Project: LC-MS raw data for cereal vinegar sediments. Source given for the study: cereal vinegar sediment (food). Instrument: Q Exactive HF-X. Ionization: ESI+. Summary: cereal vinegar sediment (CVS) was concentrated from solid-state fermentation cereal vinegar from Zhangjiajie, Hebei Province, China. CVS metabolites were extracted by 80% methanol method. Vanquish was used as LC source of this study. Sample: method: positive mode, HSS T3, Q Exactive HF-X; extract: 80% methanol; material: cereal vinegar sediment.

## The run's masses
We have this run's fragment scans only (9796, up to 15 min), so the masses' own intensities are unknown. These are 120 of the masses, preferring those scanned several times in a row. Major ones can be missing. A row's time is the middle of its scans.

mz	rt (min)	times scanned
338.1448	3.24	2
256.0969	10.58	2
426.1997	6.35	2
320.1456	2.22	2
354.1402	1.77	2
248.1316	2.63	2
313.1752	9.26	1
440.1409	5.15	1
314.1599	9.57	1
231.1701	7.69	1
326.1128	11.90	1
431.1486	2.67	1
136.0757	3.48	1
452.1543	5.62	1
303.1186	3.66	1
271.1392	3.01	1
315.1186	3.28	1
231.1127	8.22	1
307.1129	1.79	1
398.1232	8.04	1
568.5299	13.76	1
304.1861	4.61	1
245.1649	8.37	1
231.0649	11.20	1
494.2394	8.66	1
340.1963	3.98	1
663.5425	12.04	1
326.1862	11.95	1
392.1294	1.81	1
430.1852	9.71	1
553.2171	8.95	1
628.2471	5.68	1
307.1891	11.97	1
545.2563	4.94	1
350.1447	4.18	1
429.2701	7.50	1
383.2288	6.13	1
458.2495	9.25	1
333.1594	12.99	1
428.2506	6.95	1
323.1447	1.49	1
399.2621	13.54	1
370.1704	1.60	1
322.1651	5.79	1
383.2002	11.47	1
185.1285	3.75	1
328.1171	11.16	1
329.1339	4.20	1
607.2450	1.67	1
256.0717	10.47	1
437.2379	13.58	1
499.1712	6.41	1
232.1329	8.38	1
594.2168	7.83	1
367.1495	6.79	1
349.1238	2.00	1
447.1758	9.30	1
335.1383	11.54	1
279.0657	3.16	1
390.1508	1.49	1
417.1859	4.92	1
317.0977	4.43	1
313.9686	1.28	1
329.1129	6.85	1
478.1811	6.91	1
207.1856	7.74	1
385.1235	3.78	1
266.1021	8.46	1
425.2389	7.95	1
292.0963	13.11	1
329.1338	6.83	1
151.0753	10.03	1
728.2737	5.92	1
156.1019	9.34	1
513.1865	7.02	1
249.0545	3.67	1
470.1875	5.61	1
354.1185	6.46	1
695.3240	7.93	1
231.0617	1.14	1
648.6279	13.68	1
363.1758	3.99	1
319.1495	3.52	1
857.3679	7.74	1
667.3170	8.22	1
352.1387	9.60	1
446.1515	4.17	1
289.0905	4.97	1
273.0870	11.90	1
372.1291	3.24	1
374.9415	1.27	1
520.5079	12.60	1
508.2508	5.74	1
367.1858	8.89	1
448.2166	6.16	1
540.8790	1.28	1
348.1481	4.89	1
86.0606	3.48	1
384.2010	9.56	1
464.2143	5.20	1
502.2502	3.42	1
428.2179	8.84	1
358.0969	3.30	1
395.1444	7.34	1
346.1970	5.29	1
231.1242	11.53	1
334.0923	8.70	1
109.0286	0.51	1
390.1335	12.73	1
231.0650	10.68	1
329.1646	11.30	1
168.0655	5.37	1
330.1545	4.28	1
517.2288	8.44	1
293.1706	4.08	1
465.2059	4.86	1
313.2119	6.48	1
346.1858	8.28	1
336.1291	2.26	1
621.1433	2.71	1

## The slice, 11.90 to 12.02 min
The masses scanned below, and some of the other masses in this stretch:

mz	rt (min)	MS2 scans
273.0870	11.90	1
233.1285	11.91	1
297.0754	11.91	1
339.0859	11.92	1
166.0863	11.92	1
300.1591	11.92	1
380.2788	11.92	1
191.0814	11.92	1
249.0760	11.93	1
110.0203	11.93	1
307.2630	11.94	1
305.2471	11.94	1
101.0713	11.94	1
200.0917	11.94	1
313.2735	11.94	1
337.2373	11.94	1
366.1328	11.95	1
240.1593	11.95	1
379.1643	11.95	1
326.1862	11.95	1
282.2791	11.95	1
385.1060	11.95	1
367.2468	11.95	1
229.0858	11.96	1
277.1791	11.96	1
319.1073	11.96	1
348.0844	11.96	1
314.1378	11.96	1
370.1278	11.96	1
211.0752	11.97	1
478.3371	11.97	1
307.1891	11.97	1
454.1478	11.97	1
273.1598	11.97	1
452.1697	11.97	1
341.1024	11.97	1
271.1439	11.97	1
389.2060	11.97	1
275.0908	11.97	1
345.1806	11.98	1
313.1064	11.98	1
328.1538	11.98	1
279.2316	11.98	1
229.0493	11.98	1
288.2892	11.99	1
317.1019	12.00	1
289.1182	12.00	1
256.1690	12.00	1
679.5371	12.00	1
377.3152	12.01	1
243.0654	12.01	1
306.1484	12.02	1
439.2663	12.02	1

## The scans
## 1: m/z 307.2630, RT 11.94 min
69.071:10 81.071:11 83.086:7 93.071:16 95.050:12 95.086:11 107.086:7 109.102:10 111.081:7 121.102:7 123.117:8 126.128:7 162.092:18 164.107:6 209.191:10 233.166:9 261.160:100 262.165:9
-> Likely formula C20H34O2 ([M+H]+, ion C20H35O2+).

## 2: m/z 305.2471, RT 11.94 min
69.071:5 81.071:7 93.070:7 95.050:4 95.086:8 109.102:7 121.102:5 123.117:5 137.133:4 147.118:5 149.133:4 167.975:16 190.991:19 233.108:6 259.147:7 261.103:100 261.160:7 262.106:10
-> Likely formula C20H32O2 ([M+H]+, ion C20H33O2+). Some main peaks are unassigned, so the spectrum may be mixed.

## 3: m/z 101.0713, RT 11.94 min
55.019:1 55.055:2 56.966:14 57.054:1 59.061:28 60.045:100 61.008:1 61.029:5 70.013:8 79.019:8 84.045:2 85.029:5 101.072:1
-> Tentative composition C4H9N2O+. Estimated probability 0.88.
Peak formulas, by exact mass:
  m/z 59.061 C2H7N2+ loss of C2H2O
  m/z 60.045 C2H6NO+ loss of C2H3N
  m/z 101.072 precursor

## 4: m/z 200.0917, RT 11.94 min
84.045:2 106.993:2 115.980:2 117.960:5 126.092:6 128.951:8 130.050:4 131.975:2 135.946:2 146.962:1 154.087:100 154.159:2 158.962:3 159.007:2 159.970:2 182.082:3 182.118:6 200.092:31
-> Composition C9H14NO4+; not identified further. Estimated probability 0.99.
Peak formulas, by exact mass:
  m/z 126.092 C7H12NO+ loss of C2H2O3
  m/z 154.087 C8H12NO2+ loss of CH2O2
  m/z 200.092 precursor

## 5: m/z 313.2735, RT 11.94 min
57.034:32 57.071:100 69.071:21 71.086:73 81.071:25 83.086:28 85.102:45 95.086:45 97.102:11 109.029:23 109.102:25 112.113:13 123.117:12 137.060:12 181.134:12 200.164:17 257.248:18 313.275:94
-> Probably MG 16:0, C19H38O4, as [M+H-H2O]+. Estimated probability 0.81.
Peak formulas, by exact mass:
  m/z 57.034 C3H5O+
  m/z 57.071 C4H9+
  m/z 69.071 C5H9+
  m/z 71.086 C5H11+
  m/z 81.071 C6H9+
  m/z 83.086 C6H11+
  m/z 85.102 C6H13+
  m/z 95.086 C7H11+
  m/z 97.102 C7H13+
  m/z 109.102 C8H13+
  m/z 123.117 C9H15+
  m/z 257.248 C16H33O2+ loss of C3H4O
  m/z 313.275 precursor

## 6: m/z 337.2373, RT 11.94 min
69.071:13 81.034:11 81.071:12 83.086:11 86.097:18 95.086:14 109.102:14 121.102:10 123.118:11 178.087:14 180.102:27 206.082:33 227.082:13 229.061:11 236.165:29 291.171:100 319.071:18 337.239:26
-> Fragments with one fitting formula: 123.118 C9H15+, 121.102 C9H13+, 109.102 C8H13+, 95.086 C7H11+, 86.097 C5H12N+, 83.086 C6H11+, 81.071 C6H9+, 81.034 C5H5O+, 69.071 C5H9+.

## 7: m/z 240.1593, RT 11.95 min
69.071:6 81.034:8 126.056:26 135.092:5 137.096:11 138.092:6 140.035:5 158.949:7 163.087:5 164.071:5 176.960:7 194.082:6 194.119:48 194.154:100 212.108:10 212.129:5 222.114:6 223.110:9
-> Likely formula C13H21NO3 ([M+H]+, ion C13H22NO3+). Estimated probability 0.83.
Peak formulas, by exact mass:
  m/z 69.071 C5H9+
  m/z 81.034 C5H5O+
  m/z 126.056 C6H8NO2+
  m/z 137.096 C9H13O+
  m/z 138.092 C8H12NO+
  m/z 140.035 C6H6NO3+
  m/z 194.119 C11H16NO2+ loss of C2H6O
  m/z 194.154 C12H20NO+ loss of CH2O2
  m/z 212.129 C11H18NO3+ loss of C2H4

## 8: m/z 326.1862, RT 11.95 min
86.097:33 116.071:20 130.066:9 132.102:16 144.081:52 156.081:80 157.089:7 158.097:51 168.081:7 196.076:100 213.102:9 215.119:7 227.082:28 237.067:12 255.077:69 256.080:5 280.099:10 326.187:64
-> Likely formula C19H23N3O2 ([M+H]+, ion C19H24N3O2+). Estimated probability 0.99.
Peak formulas, by exact mass:
  m/z 86.097 C5H12N+
  m/z 116.071 C5H10NO2+
  m/z 130.066 C9H8N+
  m/z 132.102 C6H14NO2+
  m/z 144.081 C10H10N+
  m/z 156.081 C11H10N+
  m/z 158.097 C11H12N+
  m/z 168.081 C12H10N+
  m/z 196.076 C13H10NO+
  m/z 215.119 C13H15N2O+
  m/z 227.082 C13H11N2O2+ loss of C6H13N
  m/z 326.187 precursor

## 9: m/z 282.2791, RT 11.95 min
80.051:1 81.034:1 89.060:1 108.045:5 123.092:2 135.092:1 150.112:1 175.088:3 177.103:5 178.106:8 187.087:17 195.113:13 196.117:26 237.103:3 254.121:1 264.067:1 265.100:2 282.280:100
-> No annotation.

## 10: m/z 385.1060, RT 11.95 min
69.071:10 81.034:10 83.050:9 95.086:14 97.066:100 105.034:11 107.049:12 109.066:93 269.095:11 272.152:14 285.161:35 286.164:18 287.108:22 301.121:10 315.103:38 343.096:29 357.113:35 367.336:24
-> Precursor loses CO to 357.113. Fragments with one fitting formula: 109.066 C7H9O+, 107.049 C7H7O+, 97.066 C6H9O+, 95.086 C7H11+, 83.050 C5H7O+, 81.034 C5H5O+, 69.071 C5H9+.

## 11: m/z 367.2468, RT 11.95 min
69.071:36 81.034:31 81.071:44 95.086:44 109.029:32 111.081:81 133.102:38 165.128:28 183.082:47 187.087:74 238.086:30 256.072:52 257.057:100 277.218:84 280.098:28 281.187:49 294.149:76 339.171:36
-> Tentative composition C21H35O5+. This scan alone may not settle the call.

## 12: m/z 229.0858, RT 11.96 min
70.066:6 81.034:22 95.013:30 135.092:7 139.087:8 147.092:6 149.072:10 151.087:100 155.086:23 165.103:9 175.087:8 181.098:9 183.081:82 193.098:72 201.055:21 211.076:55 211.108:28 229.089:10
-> Tentative composition C14H13O3+. Estimated probability 0.88.
Peak formulas, by exact mass:
  m/z 81.034 C5H5O+
  m/z 95.013 C5H3O2+
  m/z 155.086 C12H11+ loss of C2H2O3
  m/z 183.081 C13H11O+ loss of CH2O2
  m/z 201.055 C12H9O3+ loss of C2H4
  m/z 211.076 C14H11O2+ loss of H2O
  m/z 229.089 precursor

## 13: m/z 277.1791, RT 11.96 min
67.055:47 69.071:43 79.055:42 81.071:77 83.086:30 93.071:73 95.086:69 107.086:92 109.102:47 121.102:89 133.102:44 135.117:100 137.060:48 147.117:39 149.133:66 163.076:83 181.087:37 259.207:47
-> Best formula C17H24O3 as [M+H]+; not identified further.
Peak formulas, by exact mass:
  m/z 67.055 C5H7+
  m/z 69.071 C5H9+
  m/z 79.055 C6H7+
  m/z 81.071 C6H9+
  m/z 83.086 C6H11+
  m/z 93.071 C7H9+
  m/z 95.086 C7H11+
  m/z 107.086 C8H11+
  m/z 109.102 C8H13+
  m/z 121.102 C9H13+
  m/z 133.102 C10H13+
  m/z 135.117 C10H15+
  m/z 137.060 C8H9O2+
  m/z 147.117 C11H15+
  m/z 149.133 C11H17+
  m/z 163.076 C10H11O2+
  m/z 181.087 C10H13O3+ loss of C7H12

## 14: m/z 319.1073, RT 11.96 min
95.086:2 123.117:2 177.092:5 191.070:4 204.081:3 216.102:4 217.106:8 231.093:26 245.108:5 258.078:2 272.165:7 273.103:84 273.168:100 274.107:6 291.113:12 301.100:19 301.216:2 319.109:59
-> Precursor loses CO to 291.113, CH2O2 to 273.103.

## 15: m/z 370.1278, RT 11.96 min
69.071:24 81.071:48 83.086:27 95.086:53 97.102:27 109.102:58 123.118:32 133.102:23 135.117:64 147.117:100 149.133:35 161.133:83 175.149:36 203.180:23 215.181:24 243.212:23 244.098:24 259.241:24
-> Formula only (level 4): C20H19NO6, [M+H]+.
Peak formulas, by exact mass:
  m/z 69.071 C5H9+
  m/z 81.071 C6H9+
  m/z 83.086 C6H11+
  m/z 95.086 C7H11+
  m/z 97.102 C7H13+
  m/z 109.102 C8H13+
  m/z 133.102 C10H13+
  m/z 135.117 C10H15+
  m/z 147.117 C11H15+
  m/z 244.098 C14H14NO3+

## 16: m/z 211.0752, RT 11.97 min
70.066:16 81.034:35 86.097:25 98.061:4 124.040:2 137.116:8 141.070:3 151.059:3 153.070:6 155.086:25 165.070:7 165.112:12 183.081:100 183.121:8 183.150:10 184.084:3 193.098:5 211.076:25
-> Precursor loses CO to 183.081. Fragments with one fitting formula: 155.086 C12H11+, 86.097 C5H12N+, 81.034 C5H5O+, 70.066 C4H8N+.

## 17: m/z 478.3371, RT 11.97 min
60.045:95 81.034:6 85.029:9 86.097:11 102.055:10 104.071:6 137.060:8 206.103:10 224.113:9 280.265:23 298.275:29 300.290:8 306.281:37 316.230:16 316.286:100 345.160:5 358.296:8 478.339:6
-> Composition C24H48NO8+; not identified further. Estimated probability 0.96. Class: Sphingolipids.
Peak formulas, by exact mass:
  m/z 60.045 C2H6NO+
  m/z 81.034 C5H5O+
  m/z 85.029 C4H5O2+
  m/z 86.097 C5H12N+
  m/z 102.055 C4H8NO2+
  m/z 104.071 C4H10NO2+
  m/z 137.060 C8H9O2+
  m/z 206.103 C8H16NO5+
  m/z 224.113 C8H18NO6+
  m/z 280.265 C18H34NO+
  m/z 298.275 C18H36NO2+
  m/z 300.290 C18H38NO2+
  m/z 316.286 C18H38NO3+
  m/z 358.296 C20H40NO4+
  m/z 478.339 precursor

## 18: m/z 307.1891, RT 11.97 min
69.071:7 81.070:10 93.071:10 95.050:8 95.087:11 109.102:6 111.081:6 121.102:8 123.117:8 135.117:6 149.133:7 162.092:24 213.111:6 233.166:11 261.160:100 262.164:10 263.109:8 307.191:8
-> Tentative composition C18H27O4+. This scan alone may not settle the call. Some main peaks are unassigned, so the spectrum may be mixed.

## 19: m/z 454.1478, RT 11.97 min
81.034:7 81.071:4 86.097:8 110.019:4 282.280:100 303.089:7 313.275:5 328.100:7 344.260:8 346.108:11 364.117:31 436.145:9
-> Fragments with one fitting formula: 86.097 C5H12N+, 81.034 C5H5O+.

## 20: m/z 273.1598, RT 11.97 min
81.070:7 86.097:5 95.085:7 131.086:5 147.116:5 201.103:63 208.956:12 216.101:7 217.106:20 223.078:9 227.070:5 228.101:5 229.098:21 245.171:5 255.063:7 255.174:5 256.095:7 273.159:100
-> Fragments with one fitting formula: 131.086 C10H11+, 95.085 C7H11+, 86.097 C5H12N+, 81.070 C6H9+.

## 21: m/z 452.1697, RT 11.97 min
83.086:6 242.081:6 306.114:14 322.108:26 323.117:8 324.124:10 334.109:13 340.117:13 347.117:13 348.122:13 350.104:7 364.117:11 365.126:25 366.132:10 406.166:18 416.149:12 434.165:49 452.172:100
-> Composition C25H26NO7+; not identified further. Estimated probability 0.93.
Peak formulas, by exact mass:
  m/z 83.086 C6H11+
  m/z 306.114 C19H16NO3+
  m/z 322.108 C19H16NO4+
  m/z 323.117 C19H17NO4+•
  m/z 324.124 C19H18NO4+
  m/z 334.109 C20H16NO4+
  m/z 347.117 C21H17NO4+•
  m/z 348.122 C18H20O7+•
  m/z 350.104 C20H16NO5+
  m/z 406.166 C24H24NO5+ loss of CH2O2
  m/z 452.172 precursor

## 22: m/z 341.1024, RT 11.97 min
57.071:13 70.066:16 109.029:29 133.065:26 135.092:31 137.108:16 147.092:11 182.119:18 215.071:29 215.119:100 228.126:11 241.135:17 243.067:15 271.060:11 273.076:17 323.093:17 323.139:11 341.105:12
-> Precursor loses H2O to 323.093. Fragments with one fitting formula: 147.092 C9H11N2+, 137.108 C8H13N2+, 135.092 C8H11N2+, 109.029 C6H5O2+, 70.066 C4H8N+, 57.071 C4H9+. Tentative formulas, best first: C17H19ClN2NaO2+, score 0.22.

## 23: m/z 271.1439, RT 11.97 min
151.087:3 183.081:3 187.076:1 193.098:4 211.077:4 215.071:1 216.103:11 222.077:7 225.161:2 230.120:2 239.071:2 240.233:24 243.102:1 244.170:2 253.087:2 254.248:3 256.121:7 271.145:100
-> Precursor loses C6H6 to 193.098. Fragments with one fitting formula: 151.087 C8H11N2O+.

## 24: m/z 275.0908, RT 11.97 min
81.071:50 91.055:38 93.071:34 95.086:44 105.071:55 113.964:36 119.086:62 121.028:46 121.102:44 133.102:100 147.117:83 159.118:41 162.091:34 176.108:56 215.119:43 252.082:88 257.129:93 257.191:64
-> Fragments with one fitting formula: 147.117 C11H15+, 133.102 C10H13+, 121.102 C9H13+, 119.086 C9H11+, 105.071 C8H9+, 95.086 C7H11+, 93.071 C7H9+, 91.055 C7H7+, 81.071 C6H9+.

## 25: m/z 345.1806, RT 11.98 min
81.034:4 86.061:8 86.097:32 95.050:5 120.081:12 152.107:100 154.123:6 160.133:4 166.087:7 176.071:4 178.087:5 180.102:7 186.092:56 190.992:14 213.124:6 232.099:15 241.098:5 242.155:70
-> Likely formula C19H24N2O4 ([M+H]+, ion C19H25N2O4+). Estimated probability 0.79.
Peak formulas, by exact mass:
  m/z 81.034 C5H5O+
  m/z 86.061 C4H8NO+
  m/z 86.097 C5H12N+
  m/z 95.050 C6H7O+
  m/z 120.081 C8H10N+
  m/z 152.107 C9H14NO+
  m/z 154.123 C9H16NO+
  m/z 166.087 C9H12NO2+
  m/z 176.071 C10H10NO2+
  m/z 178.087 C10H12NO2+
  m/z 180.102 C10H14NO2+
  m/z 186.092 C12H12NO+
  m/z 213.124 C10H17N2O3+
  m/z 232.099 C13H14NO3+
  m/z 241.098 C14H13N2O2+
  m/z 242.155 C16H20NO+

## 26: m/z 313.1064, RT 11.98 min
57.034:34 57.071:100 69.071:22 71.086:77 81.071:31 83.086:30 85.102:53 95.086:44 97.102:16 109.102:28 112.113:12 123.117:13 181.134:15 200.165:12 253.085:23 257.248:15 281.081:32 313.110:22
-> Tentative composition C18H17O5+. The call may need more than this one scan. Estimated probability 0.53.
Structure candidates for C18H16O5 [M+H]+, most likely first:
  9% Puerol B, COc1ccc(C2=CC(=O)OC2Cc2ccc(O)cc2)c(O)c1
  3% COc1cc(O)ccc1C1=CC(=O)OC1Cc1ccc(O)cc1
  88% none of these
Peak formulas, by exact mass:
  m/z 57.034 C3H5O+
  m/z 57.071 C4H9+
  m/z 69.071 C5H9+
  m/z 81.071 C6H9+
  m/z 83.086 C6H11+
  m/z 95.086 C7H11+
  m/z 281.081 C17H13O4+ loss of CH4O
  m/z 313.110 precursor

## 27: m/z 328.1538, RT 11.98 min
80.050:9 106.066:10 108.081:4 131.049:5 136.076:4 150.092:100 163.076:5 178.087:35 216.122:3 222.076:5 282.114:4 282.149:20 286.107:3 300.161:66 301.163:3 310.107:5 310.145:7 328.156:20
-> Composition C19H22NO4+; not identified further. Estimated probability 0.99.
Peak formulas, by exact mass:
  m/z 80.050 C5H6N+
  m/z 106.066 C7H8N+
  m/z 108.081 C7H10N+
  m/z 131.049 C9H7O+
  m/z 136.076 C8H10NO+
  m/z 150.092 C9H12NO+
  m/z 163.076 C10H11O2+
  m/z 178.087 C10H12NO2+
  m/z 222.076 C11H12NO4+
  m/z 282.114 C17H16NO3+ loss of C2H6O
  m/z 282.149 C18H20NO2+ loss of CH2O2
  m/z 300.161 C18H22NO3+ loss of CO
  m/z 310.145 C19H20NO3+ loss of H2O
  m/z 328.156 precursor

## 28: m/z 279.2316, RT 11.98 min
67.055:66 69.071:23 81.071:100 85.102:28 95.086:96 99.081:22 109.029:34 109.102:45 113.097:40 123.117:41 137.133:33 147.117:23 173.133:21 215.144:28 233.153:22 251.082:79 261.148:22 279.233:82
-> Composition C18H31O2+; not identified further. Estimated probability 1.00.
Peak formulas, by exact mass:
  m/z 67.055 C5H7+
  m/z 69.071 C5H9+
  m/z 81.071 C6H9+
  m/z 85.102 C6H13+
  m/z 95.086 C7H11+
  m/z 99.081 C6H11O+
  m/z 109.029 C6H5O2+
  m/z 109.102 C8H13+
  m/z 113.097 C7H13O+
  m/z 123.117 C9H15+
  m/z 137.133 C10H17+
  m/z 147.117 C11H15+
  m/z 279.233 precursor

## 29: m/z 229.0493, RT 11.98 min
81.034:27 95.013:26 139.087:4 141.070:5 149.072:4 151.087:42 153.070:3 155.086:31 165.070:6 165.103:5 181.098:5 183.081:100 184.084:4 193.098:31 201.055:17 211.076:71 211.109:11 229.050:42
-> Precursor loses CO to 201.055. Fragments with one fitting formula: 141.070 C11H9+, 95.013 C5H3O2+, 81.034 C5H5O+.

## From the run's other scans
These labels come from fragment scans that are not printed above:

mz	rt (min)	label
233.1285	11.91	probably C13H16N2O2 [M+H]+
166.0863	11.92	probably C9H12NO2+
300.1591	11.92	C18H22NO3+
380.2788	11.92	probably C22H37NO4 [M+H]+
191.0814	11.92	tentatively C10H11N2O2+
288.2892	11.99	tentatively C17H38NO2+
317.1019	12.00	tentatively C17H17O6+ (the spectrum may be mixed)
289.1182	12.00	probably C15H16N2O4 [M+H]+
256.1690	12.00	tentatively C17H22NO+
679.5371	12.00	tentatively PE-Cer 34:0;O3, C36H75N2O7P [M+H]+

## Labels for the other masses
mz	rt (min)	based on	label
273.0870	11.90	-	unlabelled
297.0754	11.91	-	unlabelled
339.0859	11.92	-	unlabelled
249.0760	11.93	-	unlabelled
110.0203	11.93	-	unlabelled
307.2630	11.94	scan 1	probably C20H34O2 [M+H]+
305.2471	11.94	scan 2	probably C20H32O2 [M+H]+ (the spectrum may be mixed)
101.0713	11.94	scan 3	tentatively C4H9N2O+
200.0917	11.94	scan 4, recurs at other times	C9H14NO4+ (perhaps background, or a peak's tail)
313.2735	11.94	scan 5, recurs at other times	likely MG 16:0, C19H38O4 [M+H-H2O]+ (perhaps background, or a peak's tail)
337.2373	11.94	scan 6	unlabelled
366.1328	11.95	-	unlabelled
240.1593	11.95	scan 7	probably C13H21NO3 [M+H]+
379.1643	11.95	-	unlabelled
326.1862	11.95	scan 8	probably C19H23N3O2 [M+H]+
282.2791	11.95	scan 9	unlabelled
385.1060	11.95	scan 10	unlabelled
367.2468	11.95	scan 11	tentatively C21H35O5+
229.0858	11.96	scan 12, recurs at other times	tentatively C14H13O3+ (perhaps background, or a peak's tail)
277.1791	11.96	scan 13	probably C17H24O3 [M+H]+
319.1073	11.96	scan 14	unlabelled
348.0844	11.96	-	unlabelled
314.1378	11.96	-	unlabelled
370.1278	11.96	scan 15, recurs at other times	probably C20H19NO6 [M+H]+ (perhaps background, or a peak's tail)
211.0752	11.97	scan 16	unlabelled
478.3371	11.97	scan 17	C24H48NO8+
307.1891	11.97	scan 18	tentatively C18H27O4+ (the spectrum may be mixed)
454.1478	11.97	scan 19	unlabelled
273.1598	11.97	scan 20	unlabelled
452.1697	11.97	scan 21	C25H26NO7+
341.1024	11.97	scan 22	unlabelled
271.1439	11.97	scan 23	unlabelled
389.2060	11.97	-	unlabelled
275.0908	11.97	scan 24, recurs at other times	unlabelled (perhaps background, or a peak's tail)
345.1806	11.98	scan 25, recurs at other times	probably C19H24N2O4 [M+H]+ (perhaps background, or a peak's tail)
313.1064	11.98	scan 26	tentatively C18H17O5+
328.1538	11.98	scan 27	C19H22NO4+
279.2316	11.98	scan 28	C18H31O2+
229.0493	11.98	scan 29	unlabelled
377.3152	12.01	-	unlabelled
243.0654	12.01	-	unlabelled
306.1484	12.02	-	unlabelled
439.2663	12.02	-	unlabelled